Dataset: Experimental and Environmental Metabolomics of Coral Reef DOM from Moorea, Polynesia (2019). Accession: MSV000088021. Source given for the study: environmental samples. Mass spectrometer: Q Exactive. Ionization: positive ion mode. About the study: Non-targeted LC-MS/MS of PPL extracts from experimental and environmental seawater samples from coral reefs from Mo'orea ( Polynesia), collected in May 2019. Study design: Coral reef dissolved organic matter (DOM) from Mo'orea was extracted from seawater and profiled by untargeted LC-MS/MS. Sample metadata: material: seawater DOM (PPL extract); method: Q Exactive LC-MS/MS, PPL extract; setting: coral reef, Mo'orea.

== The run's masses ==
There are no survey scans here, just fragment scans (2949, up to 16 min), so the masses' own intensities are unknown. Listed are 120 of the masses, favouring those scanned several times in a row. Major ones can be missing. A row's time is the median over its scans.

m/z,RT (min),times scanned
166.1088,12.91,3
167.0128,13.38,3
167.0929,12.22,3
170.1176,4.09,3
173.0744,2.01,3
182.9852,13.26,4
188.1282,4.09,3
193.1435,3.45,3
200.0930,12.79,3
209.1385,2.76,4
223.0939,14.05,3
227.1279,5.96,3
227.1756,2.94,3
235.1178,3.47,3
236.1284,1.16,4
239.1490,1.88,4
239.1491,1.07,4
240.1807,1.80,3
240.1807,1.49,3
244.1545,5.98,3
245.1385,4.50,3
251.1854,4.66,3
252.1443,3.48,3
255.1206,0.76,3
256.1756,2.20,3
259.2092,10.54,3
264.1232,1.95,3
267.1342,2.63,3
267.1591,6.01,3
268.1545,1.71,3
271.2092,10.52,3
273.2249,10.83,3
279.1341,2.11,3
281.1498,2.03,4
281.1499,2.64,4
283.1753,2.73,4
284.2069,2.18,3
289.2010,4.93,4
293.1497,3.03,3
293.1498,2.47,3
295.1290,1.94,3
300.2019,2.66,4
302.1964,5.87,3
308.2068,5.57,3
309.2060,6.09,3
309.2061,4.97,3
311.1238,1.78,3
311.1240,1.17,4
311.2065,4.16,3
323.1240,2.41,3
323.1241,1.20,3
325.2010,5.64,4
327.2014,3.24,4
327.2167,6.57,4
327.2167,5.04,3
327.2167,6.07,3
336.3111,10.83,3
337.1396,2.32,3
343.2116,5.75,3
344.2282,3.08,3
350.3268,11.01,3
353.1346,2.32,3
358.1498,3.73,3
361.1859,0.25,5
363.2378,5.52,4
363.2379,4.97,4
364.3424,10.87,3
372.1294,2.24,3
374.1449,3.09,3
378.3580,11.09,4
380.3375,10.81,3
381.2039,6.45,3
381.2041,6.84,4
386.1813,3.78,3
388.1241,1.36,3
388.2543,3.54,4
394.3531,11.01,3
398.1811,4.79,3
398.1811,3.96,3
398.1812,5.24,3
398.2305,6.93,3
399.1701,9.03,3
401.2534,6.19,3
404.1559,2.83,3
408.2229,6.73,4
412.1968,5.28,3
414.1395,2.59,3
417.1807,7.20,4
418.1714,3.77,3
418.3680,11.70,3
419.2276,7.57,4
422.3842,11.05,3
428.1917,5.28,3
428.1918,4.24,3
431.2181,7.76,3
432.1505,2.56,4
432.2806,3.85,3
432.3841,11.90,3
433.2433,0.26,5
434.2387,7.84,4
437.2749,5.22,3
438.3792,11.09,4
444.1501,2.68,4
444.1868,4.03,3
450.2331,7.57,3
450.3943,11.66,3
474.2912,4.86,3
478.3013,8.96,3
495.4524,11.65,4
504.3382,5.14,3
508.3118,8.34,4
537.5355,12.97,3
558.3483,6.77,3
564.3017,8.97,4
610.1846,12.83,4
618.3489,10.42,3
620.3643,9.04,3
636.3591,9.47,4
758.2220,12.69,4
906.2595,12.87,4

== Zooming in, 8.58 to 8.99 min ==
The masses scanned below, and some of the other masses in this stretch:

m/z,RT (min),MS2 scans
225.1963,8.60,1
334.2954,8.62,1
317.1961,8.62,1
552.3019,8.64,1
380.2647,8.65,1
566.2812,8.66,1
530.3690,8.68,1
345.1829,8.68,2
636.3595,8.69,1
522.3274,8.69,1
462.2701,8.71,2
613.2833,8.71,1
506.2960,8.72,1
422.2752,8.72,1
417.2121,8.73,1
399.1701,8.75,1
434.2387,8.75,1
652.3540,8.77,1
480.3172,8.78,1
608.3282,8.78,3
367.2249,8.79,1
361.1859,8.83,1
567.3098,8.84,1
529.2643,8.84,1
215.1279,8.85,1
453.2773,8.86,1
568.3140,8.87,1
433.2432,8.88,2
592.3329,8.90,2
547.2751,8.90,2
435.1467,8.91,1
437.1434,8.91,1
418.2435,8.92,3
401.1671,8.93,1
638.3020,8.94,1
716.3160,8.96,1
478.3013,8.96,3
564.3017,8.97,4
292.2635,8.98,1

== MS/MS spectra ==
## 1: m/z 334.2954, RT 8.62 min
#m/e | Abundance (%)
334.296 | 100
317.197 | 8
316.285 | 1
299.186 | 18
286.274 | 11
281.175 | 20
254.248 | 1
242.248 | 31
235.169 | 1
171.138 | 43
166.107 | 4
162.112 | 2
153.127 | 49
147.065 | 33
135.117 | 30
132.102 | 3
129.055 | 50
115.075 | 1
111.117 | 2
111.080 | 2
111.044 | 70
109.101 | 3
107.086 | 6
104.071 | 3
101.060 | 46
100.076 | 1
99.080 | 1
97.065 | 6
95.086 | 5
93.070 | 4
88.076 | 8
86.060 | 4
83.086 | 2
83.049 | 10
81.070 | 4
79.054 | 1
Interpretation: Best ion formula, uncertain: C18H40NO4+.
Assigned peaks: 334.296 precursor; 286.274 C17H36NO2+ loss of CH4O2; 242.248 C15H32NO+ loss of C3H8O3; 171.138 C10H19O2+; 166.107 C6H16NO4+; 153.127 C10H17O+; 147.065 C6H11O4+; 135.117 C10H15+; 111.044 C6H7O2+; 107.086 C8H11+; 101.060 C5H9O2+; 97.065 C6H9O+; 95.086 C7H11+; 93.070 C7H9+; 88.076 C4H10NO+; 86.060 C4H8NO+; 83.049 C5H7O+; 81.070 C6H9+

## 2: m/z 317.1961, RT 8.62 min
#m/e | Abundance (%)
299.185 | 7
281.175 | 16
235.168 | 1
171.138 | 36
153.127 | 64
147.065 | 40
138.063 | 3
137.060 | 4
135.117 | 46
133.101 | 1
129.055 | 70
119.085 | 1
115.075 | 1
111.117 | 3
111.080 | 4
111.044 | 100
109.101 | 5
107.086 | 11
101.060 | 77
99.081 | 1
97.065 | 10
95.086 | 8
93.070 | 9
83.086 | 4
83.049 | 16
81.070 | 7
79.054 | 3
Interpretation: Ion C16H29O6+, likely [M+H]+ of C16H28O6; structure open.
Assigned peaks: 299.185 C16H27O5+ loss of H2O; 281.175 C16H25O4+ loss of 2 H2O; 171.138 C10H19O2+; 153.127 C10H17O+; 147.065 C6H11O4+; 135.117 C10H15+; 111.044 C6H7O2+; 109.101 C8H13+; 107.086 C8H11+; 101.060 C5H9O2+; 97.065 C6H9O+; 95.086 C7H11+; 93.070 C7H9+; 83.049 C5H7O+; 81.070 C6H9+

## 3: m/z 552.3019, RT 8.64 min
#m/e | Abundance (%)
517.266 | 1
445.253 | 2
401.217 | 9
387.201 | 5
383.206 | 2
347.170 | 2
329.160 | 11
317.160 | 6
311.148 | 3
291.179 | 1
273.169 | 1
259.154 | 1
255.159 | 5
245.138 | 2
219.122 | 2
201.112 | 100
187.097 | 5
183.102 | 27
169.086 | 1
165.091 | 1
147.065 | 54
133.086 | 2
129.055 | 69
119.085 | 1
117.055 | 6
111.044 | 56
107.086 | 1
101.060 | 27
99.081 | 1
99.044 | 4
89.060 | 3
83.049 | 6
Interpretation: Ion C25H46NO12+, likely [M+NH4]+ of C25H42O12; structure open.
Assigned peaks: 401.217 C20H33O8+; 387.201 C19H31O8+; 329.160 C16H25O7+; 317.160 C15H25O7+; 255.159 C14H23O4+; 201.112 C10H17O4+; 187.097 C9H15O4+; 183.102 C10H15O3+; 147.065 C6H11O4+; 117.055 C5H9O3+; 111.044 C6H7O2+; 101.060 C5H9O2+; 83.049 C5H7O+

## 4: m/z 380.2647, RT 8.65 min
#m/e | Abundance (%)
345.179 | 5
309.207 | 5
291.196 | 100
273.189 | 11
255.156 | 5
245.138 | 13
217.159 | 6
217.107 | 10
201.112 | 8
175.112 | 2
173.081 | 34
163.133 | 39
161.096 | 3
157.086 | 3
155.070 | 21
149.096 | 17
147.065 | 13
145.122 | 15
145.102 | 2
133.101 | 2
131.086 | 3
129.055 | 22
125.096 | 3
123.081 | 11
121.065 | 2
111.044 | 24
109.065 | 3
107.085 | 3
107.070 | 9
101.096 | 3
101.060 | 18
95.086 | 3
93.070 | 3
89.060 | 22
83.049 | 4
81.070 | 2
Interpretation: Ion C18H38NO7+, likely [M+NH4]+ of C18H34O7; structure open.
Assigned peaks: 309.207 C18H29O4+; 291.196 C18H27O3+; 217.159 C15H21O+; 201.112 C10H17O4+; 173.081 C8H13O4+; 163.133 C8H19O3+; 155.070 C8H11O3+; 149.096 C10H13O+; 147.065 C6H11O4+; 145.122 C8H17O2+; 123.081 C8H11O+; 111.044 C6H7O2+; 107.070 C4H11O3+; 101.060 C5H9O2+; 89.060 C4H9O2+; 83.049 C5H7O+

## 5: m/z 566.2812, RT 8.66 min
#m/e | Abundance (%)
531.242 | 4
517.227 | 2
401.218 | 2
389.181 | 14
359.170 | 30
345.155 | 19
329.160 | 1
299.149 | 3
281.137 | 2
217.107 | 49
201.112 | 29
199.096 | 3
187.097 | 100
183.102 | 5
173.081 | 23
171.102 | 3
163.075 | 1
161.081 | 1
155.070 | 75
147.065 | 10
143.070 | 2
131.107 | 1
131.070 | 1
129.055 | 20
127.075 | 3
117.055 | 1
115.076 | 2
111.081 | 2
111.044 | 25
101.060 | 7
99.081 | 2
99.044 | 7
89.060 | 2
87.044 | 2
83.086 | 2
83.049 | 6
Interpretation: Ion C25H44NO13+, likely [M+NH4]+ of C25H40O13; structure open.
Assigned peaks: 389.181 C18H29O9+; 359.170 C17H27O8+; 345.155 C16H25O8+; 217.107 C10H17O5+; 201.112 C10H17O4+; 187.097 C9H15O4+; 183.102 C10H15O3+; 173.081 C8H13O4+; 155.070 C8H11O3+; 147.065 C6H11O4+; 111.044 C6H7O2+; 101.060 C5H9O2+; 99.044 C5H7O2+; 83.049 C5H7O+

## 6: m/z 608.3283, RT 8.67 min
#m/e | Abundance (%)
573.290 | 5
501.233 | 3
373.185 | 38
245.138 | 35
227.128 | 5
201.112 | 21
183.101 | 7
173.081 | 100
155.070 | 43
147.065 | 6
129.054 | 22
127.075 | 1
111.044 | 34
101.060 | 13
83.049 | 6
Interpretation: Ion C28H50NO13+, likely [M+NH4]+ of C28H46O13; structure open.
Ranked candidates for C28H46O13 [M+NH4]+: O=C(O)CCCCC(=O)OCCCCOC(=O)CCCCC(=O)OCCCCOC(=O)CCCCC(=O)OCCO (in silico), p=0.19; other, p=0.81
Assigned peaks: 573.290 C28H45O12+ loss of H2O + NH3; 373.185 C18H29O8+; 245.138 C12H21O5+; 227.128 C12H19O4+; 201.112 C10H17O4+; 183.101 C10H15O3+; 173.081 C8H13O4+; 155.070 C8H11O3+; 147.065 C6H11O4+; 111.044 C6H7O2+; 101.060 C5H9O2+; 83.049 C5H7O+

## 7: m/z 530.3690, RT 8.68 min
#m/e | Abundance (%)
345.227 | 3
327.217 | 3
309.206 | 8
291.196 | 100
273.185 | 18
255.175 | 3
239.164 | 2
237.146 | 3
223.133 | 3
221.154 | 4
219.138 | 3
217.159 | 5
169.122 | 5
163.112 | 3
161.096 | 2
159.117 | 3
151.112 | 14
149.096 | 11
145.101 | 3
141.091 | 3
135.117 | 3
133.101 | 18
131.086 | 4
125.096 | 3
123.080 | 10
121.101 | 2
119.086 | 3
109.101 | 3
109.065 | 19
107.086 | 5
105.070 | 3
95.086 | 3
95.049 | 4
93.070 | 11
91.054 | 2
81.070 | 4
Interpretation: Ion C28H52NO8+, likely [M+NH4]+ of C28H48O8; structure open.
Assigned peaks: 309.206 C18H29O4+; 291.196 C18H27O3+; 273.185 C18H25O2+; 221.154 C14H21O2+; 217.159 C15H21O+; 169.122 C10H17O2+; 151.112 C10H15O+; 149.096 C10H13O+; 133.101 C10H13+; 123.080 C8H11O+; 109.065 C7H9O+; 107.086 C8H11+; 93.070 C7H9+; 81.070 C6H9+

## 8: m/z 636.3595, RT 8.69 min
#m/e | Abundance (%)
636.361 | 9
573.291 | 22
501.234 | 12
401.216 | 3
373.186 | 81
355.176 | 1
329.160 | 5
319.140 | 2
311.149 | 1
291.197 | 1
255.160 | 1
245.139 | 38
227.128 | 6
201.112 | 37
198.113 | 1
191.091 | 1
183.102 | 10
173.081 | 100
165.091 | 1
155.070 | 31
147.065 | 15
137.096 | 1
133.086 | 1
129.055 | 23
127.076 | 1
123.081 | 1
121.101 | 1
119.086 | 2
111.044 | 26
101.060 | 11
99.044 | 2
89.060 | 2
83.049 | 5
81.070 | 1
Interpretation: Ion C30H54NO13+, likely [M+NH4]+ of C30H50O13; structure open.
Assigned peaks: 636.361 precursor; 573.291 C28H45O12+; 373.186 C18H29O8+; 329.160 C16H25O7+; 245.139 C12H21O5+; 227.128 C12H19O4+; 201.112 C10H17O4+; 183.102 C10H15O3+; 173.081 C8H13O4+; 155.070 C8H11O3+; 147.065 C6H11O4+; 111.044 C6H7O2+; 101.060 C5H9O2+; 83.049 C5H7O+

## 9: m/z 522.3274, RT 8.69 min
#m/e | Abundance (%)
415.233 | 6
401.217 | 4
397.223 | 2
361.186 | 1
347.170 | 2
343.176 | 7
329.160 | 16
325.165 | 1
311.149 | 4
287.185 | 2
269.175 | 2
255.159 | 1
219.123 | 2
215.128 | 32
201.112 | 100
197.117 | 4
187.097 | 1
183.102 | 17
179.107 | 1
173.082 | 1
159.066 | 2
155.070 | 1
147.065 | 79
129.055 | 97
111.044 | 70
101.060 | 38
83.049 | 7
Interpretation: Ion C25H48NO10+, likely [M+NH4]+ of C25H44O10; structure open.
Assigned peaks: 215.128 C11H19O4+; 201.112 C10H17O4+; 183.102 C10H15O3+; 147.065 C6H11O4+; 111.044 C6H7O2+; 101.060 C5H9O2+; 83.049 C5H7O+

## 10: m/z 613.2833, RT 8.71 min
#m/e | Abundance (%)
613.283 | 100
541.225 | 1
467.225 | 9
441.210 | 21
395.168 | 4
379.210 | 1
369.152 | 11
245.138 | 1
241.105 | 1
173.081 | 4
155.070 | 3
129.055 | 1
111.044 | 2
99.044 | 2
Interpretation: Elutes with scan 6, and the two masses fit one molecule, C28H46O13, as [M+NH4]+ there and [M+Na]+ here. That would make the ion C28H46NaO13+.
Assigned peaks: 613.283 precursor; 541.225 C24H38NaO12+ loss of C4H8O; 467.225 C22H36NaO9+; 441.210 C20H34NaO9+; 395.168 C18H28NaO8+; 379.210 C19H32NaO6+; 369.152 C16H26NaO8+; 241.105 C10H18NaO5+; 173.081 C8H13O4+; 155.070 C8H11O3+; 111.044 C6H7O2+; 99.044 C5H7O2+

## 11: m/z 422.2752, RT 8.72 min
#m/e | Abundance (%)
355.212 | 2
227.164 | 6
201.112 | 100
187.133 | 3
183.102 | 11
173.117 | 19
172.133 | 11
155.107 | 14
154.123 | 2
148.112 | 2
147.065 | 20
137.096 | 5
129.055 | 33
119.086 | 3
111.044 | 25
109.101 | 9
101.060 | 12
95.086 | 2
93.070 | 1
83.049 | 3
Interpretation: Ion C20H40NO8+, likely [M+NH4]+ of C20H36O8; structure open.
Assigned peaks: 227.164 C13H23O3+; 201.112 C10H17O4+; 183.102 C10H15O3+; 173.117 C9H17O3+; 172.133 C9H18NO2+; 155.107 C9H15O2+; 147.065 C6H11O4+; 137.096 C9H13O+; 111.044 C6H7O2+; 109.101 C8H13+; 101.060 C5H9O2+

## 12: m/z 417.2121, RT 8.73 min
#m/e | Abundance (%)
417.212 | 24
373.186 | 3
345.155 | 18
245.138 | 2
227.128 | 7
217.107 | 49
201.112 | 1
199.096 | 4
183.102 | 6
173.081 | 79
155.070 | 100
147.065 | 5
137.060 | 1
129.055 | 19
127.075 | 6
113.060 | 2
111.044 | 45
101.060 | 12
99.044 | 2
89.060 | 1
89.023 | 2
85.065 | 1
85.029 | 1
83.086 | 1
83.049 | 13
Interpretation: The ion is C20H33O9+.
Assigned peaks: 417.212 precursor; 345.155 C16H25O8+ loss of C4H8O; 227.128 C12H19O4+; 217.107 C10H17O5+; 183.102 C10H15O3+; 173.081 C8H13O4+; 155.070 C8H11O3+; 147.065 C6H11O4+; 127.075 C7H11O2+; 111.044 C6H7O2+; 101.060 C5H9O2+; 83.049 C5H7O+

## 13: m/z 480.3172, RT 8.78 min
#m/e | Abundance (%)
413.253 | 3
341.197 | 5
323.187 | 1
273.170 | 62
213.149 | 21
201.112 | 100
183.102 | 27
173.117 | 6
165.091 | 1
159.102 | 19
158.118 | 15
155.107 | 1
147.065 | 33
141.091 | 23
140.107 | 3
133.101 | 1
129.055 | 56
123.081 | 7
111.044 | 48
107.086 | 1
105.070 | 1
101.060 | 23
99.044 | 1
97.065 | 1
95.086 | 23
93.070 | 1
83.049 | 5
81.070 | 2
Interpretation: Best ion formula, uncertain: C23H46NO9+.
Assigned peaks: 273.170 C14H25O5+; 213.149 C12H21O3+; 201.112 C10H17O4+; 183.102 C10H15O3+; 173.117 C9H17O3+; 159.102 C8H15O3+; 158.118 C8H16NO2+; 147.065 C6H11O4+; 141.091 C8H13O2+; 123.081 C8H11O+; 111.044 C6H7O2+; 101.060 C5H9O2+; 95.086 C7H11+; 83.049 C5H7O+

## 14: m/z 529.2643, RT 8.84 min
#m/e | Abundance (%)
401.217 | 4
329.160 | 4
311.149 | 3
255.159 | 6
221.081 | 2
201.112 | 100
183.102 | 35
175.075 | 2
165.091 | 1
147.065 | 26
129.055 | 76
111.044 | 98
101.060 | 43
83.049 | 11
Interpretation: Best ion formula, uncertain: C26H41O11+. Another ion of the same compound would help confirm this.
Assigned peaks: 255.159 C14H23O4+; 201.112 C10H17O4+; 183.102 C10H15O3+; 147.065 C6H11O4+; 111.044 C6H7O2+; 101.060 C5H9O2+; 83.049 C5H7O+

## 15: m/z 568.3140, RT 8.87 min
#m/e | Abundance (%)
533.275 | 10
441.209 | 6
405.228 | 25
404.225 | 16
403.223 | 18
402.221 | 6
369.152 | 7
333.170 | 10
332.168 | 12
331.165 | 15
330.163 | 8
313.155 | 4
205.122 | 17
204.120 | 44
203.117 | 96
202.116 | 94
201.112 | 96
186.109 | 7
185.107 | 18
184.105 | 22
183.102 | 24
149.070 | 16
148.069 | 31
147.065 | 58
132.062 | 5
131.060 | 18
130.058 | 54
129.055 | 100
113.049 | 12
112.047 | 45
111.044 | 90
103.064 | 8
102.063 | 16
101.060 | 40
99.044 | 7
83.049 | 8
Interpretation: Best ion formula, uncertain: C29H46NO10+. A better scan would help confirm this.

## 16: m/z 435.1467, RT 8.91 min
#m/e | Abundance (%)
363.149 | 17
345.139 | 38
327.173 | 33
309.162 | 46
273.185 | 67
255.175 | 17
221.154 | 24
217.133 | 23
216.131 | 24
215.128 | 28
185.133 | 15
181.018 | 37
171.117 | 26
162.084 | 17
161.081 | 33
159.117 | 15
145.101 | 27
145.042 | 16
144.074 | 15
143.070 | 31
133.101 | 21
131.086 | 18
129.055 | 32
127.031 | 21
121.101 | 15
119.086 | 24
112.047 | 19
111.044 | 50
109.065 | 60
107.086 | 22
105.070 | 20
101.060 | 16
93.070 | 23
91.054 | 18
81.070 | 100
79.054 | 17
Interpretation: Fragments with one fitting formula: 171.117 C13H15+, 161.081 C7H13O4+, 159.117 C12H15+, 145.101 C11H13+, 143.070 C7H11O3+, 133.101 C10H13+, 131.086 C10H11+, 121.101 C9H13+, 119.086 C9H11+, 111.044 C6H7O2+, 109.065 C7H9O+, 107.086 C8H11+, 105.070 C8H9+, 101.060 C5H9O2+, 93.070 C7H9+, 91.054 C7H7+, 81.070 C6H9+, 79.054 C6H7+.

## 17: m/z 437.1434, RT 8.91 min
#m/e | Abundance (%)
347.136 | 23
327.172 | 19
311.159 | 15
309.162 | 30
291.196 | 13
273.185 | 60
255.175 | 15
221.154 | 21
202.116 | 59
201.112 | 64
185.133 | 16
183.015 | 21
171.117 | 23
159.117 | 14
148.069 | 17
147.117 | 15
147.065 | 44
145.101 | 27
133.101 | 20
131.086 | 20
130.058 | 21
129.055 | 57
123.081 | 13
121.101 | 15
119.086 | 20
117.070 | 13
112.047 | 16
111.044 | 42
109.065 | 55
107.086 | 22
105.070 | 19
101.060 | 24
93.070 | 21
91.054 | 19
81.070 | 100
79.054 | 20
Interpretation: Fragments with one fitting formula: 171.117 C13H15+, 159.117 C12H15+, 147.117 C11H15+, 147.065 C6H11O4+, 145.101 C11H13+, 133.101 C10H13+, 131.086 C10H11+, 123.081 C8H11O+, 121.101 C9H13+, 119.086 C9H11+, 117.070 C9H9+, 111.044 C6H7O2+, 109.065 C7H9O+, 107.086 C8H11+, 105.070 C8H9+, 101.060 C5H9O2+, 93.070 C7H9+, 91.054 C7H7+, 81.070 C6H9+, 79.054 C6H7+.

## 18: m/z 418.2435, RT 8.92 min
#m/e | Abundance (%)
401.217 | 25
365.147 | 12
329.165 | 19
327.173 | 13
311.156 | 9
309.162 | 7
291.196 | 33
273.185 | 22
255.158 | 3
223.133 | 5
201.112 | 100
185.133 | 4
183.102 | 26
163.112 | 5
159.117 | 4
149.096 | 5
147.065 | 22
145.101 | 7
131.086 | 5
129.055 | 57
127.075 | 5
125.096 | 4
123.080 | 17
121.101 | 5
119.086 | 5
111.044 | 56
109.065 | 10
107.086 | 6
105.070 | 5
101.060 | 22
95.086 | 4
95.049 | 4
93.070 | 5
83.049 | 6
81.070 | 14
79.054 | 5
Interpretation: The ion is C20H36NO8+.
Assigned peaks: 401.217 C20H33O8+ loss of NH3; 291.196 C18H27O3+; 273.185 C18H25O2+; 223.133 C13H19O3+; 201.112 C10H17O4+; 183.102 C10H15O3+; 163.112 C11H15O+; 159.117 C12H15+; 149.096 C10H13O+; 147.065 C6H11O4+; 145.101 C11H13+; 131.086 C10H11+; 127.075 C7H11O2+; 123.080 C8H11O+; 121.101 C9H13+; 119.086 C9H11+; 111.044 C6H7O2+; 109.065 C7H9O+; 107.086 C8H11+; 105.070 C8H9+; 101.060 C5H9O2+; 95.086 C7H11+; 95.049 C6H7O+; 93.070 C7H9+; 83.049 C5H7O+; 81.070 C6H9+; 79.054 C6H7+

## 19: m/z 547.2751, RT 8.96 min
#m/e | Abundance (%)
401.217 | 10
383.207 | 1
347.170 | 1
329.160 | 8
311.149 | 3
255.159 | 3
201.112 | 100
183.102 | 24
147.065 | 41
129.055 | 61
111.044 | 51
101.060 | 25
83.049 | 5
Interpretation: Ion C26H43O12+, likely [M+H]+ of C26H42O12; structure open. Likely class: Carboxylic acids and derivatives.
Ranked candidates for C26H42O12 [M+H]+: O=C(O)CCCCC(=O)OCCCCOC(=O)CCCCC(=O)OCCCCOC(=O)CCCCC(=O)O (in silico), p=0.16; other, p=0.84
Assigned peaks: 401.217 C20H33O8+; 329.160 C16H25O7+; 201.112 C10H17O4+; 183.102 C10H15O3+; 147.065 C6H11O4+; 111.044 C6H7O2+; 101.060 C5H9O2+; 83.049 C5H7O+

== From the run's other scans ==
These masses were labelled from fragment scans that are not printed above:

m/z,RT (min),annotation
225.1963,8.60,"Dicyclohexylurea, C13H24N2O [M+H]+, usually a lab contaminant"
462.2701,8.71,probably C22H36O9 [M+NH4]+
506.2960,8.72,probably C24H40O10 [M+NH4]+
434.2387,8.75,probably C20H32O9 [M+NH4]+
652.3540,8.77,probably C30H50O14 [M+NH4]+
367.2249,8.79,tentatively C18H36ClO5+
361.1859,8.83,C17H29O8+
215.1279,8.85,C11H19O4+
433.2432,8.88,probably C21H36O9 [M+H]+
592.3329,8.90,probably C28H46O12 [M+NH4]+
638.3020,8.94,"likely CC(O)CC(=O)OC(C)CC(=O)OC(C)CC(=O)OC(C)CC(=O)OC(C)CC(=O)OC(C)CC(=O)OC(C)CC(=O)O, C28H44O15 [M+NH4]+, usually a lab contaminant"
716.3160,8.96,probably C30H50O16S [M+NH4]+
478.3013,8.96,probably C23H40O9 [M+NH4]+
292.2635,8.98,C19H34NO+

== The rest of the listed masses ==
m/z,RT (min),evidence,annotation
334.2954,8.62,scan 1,tentatively C18H40NO4+
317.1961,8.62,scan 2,probably C16H28O6 [M+H]+
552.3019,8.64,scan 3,probably C25H42O12 [M+NH4]+
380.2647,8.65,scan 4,probably C18H34O7 [M+NH4]+
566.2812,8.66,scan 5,probably C25H40O13 [M+NH4]+
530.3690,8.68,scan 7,probably C28H48O8 [M+NH4]+
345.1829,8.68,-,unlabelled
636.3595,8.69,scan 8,probably C30H50O13 [M+NH4]+
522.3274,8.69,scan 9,probably C25H44O10 [M+NH4]+
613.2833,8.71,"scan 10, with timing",probably [M+Na]+ of the molecule that gives 608.3282 (C28H46O13)
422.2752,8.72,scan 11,probably C20H36O8 [M+NH4]+
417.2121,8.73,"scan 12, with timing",probably [M+H]+ of the molecule that gives 434.2387 (C20H32O9)
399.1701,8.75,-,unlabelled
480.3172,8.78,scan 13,tentatively C23H46NO9+
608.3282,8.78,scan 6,probably C28H46O13 [M+NH4]+
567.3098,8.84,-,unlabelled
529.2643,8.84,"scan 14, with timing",probably [M+H-H2O]+ of the molecule that gives 547.2751 (C26H42O12)
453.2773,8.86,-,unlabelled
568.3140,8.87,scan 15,tentatively C29H46NO10+
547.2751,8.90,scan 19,probably C26H42O12 [M+H]+
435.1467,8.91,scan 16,unlabelled
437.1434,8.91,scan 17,unlabelled
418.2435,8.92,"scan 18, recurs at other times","C20H36NO8+ (perhaps background, or a peak's tail)"
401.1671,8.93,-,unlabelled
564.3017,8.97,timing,probably [M+NH4]+ of the molecule that gives 547.2751 (C26H42O12)

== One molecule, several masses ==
- At 8.75 min, 2 masses probably come from one molecule, C20H32O9: 434.2387 [M+NH4]+ and 417.2121 [M+H]+.
- At 8.78 min, 2 masses probably come from one molecule, C28H46O13: 608.3282 [M+NH4]+ and 613.2833 [M+Na]+.
- At 8.90 min, 3 masses probably come from one molecule, C26H42O12: 547.2751 [M+H]+, 564.3017 [M+NH4]+ and 529.2643 [M+H-H2O]+.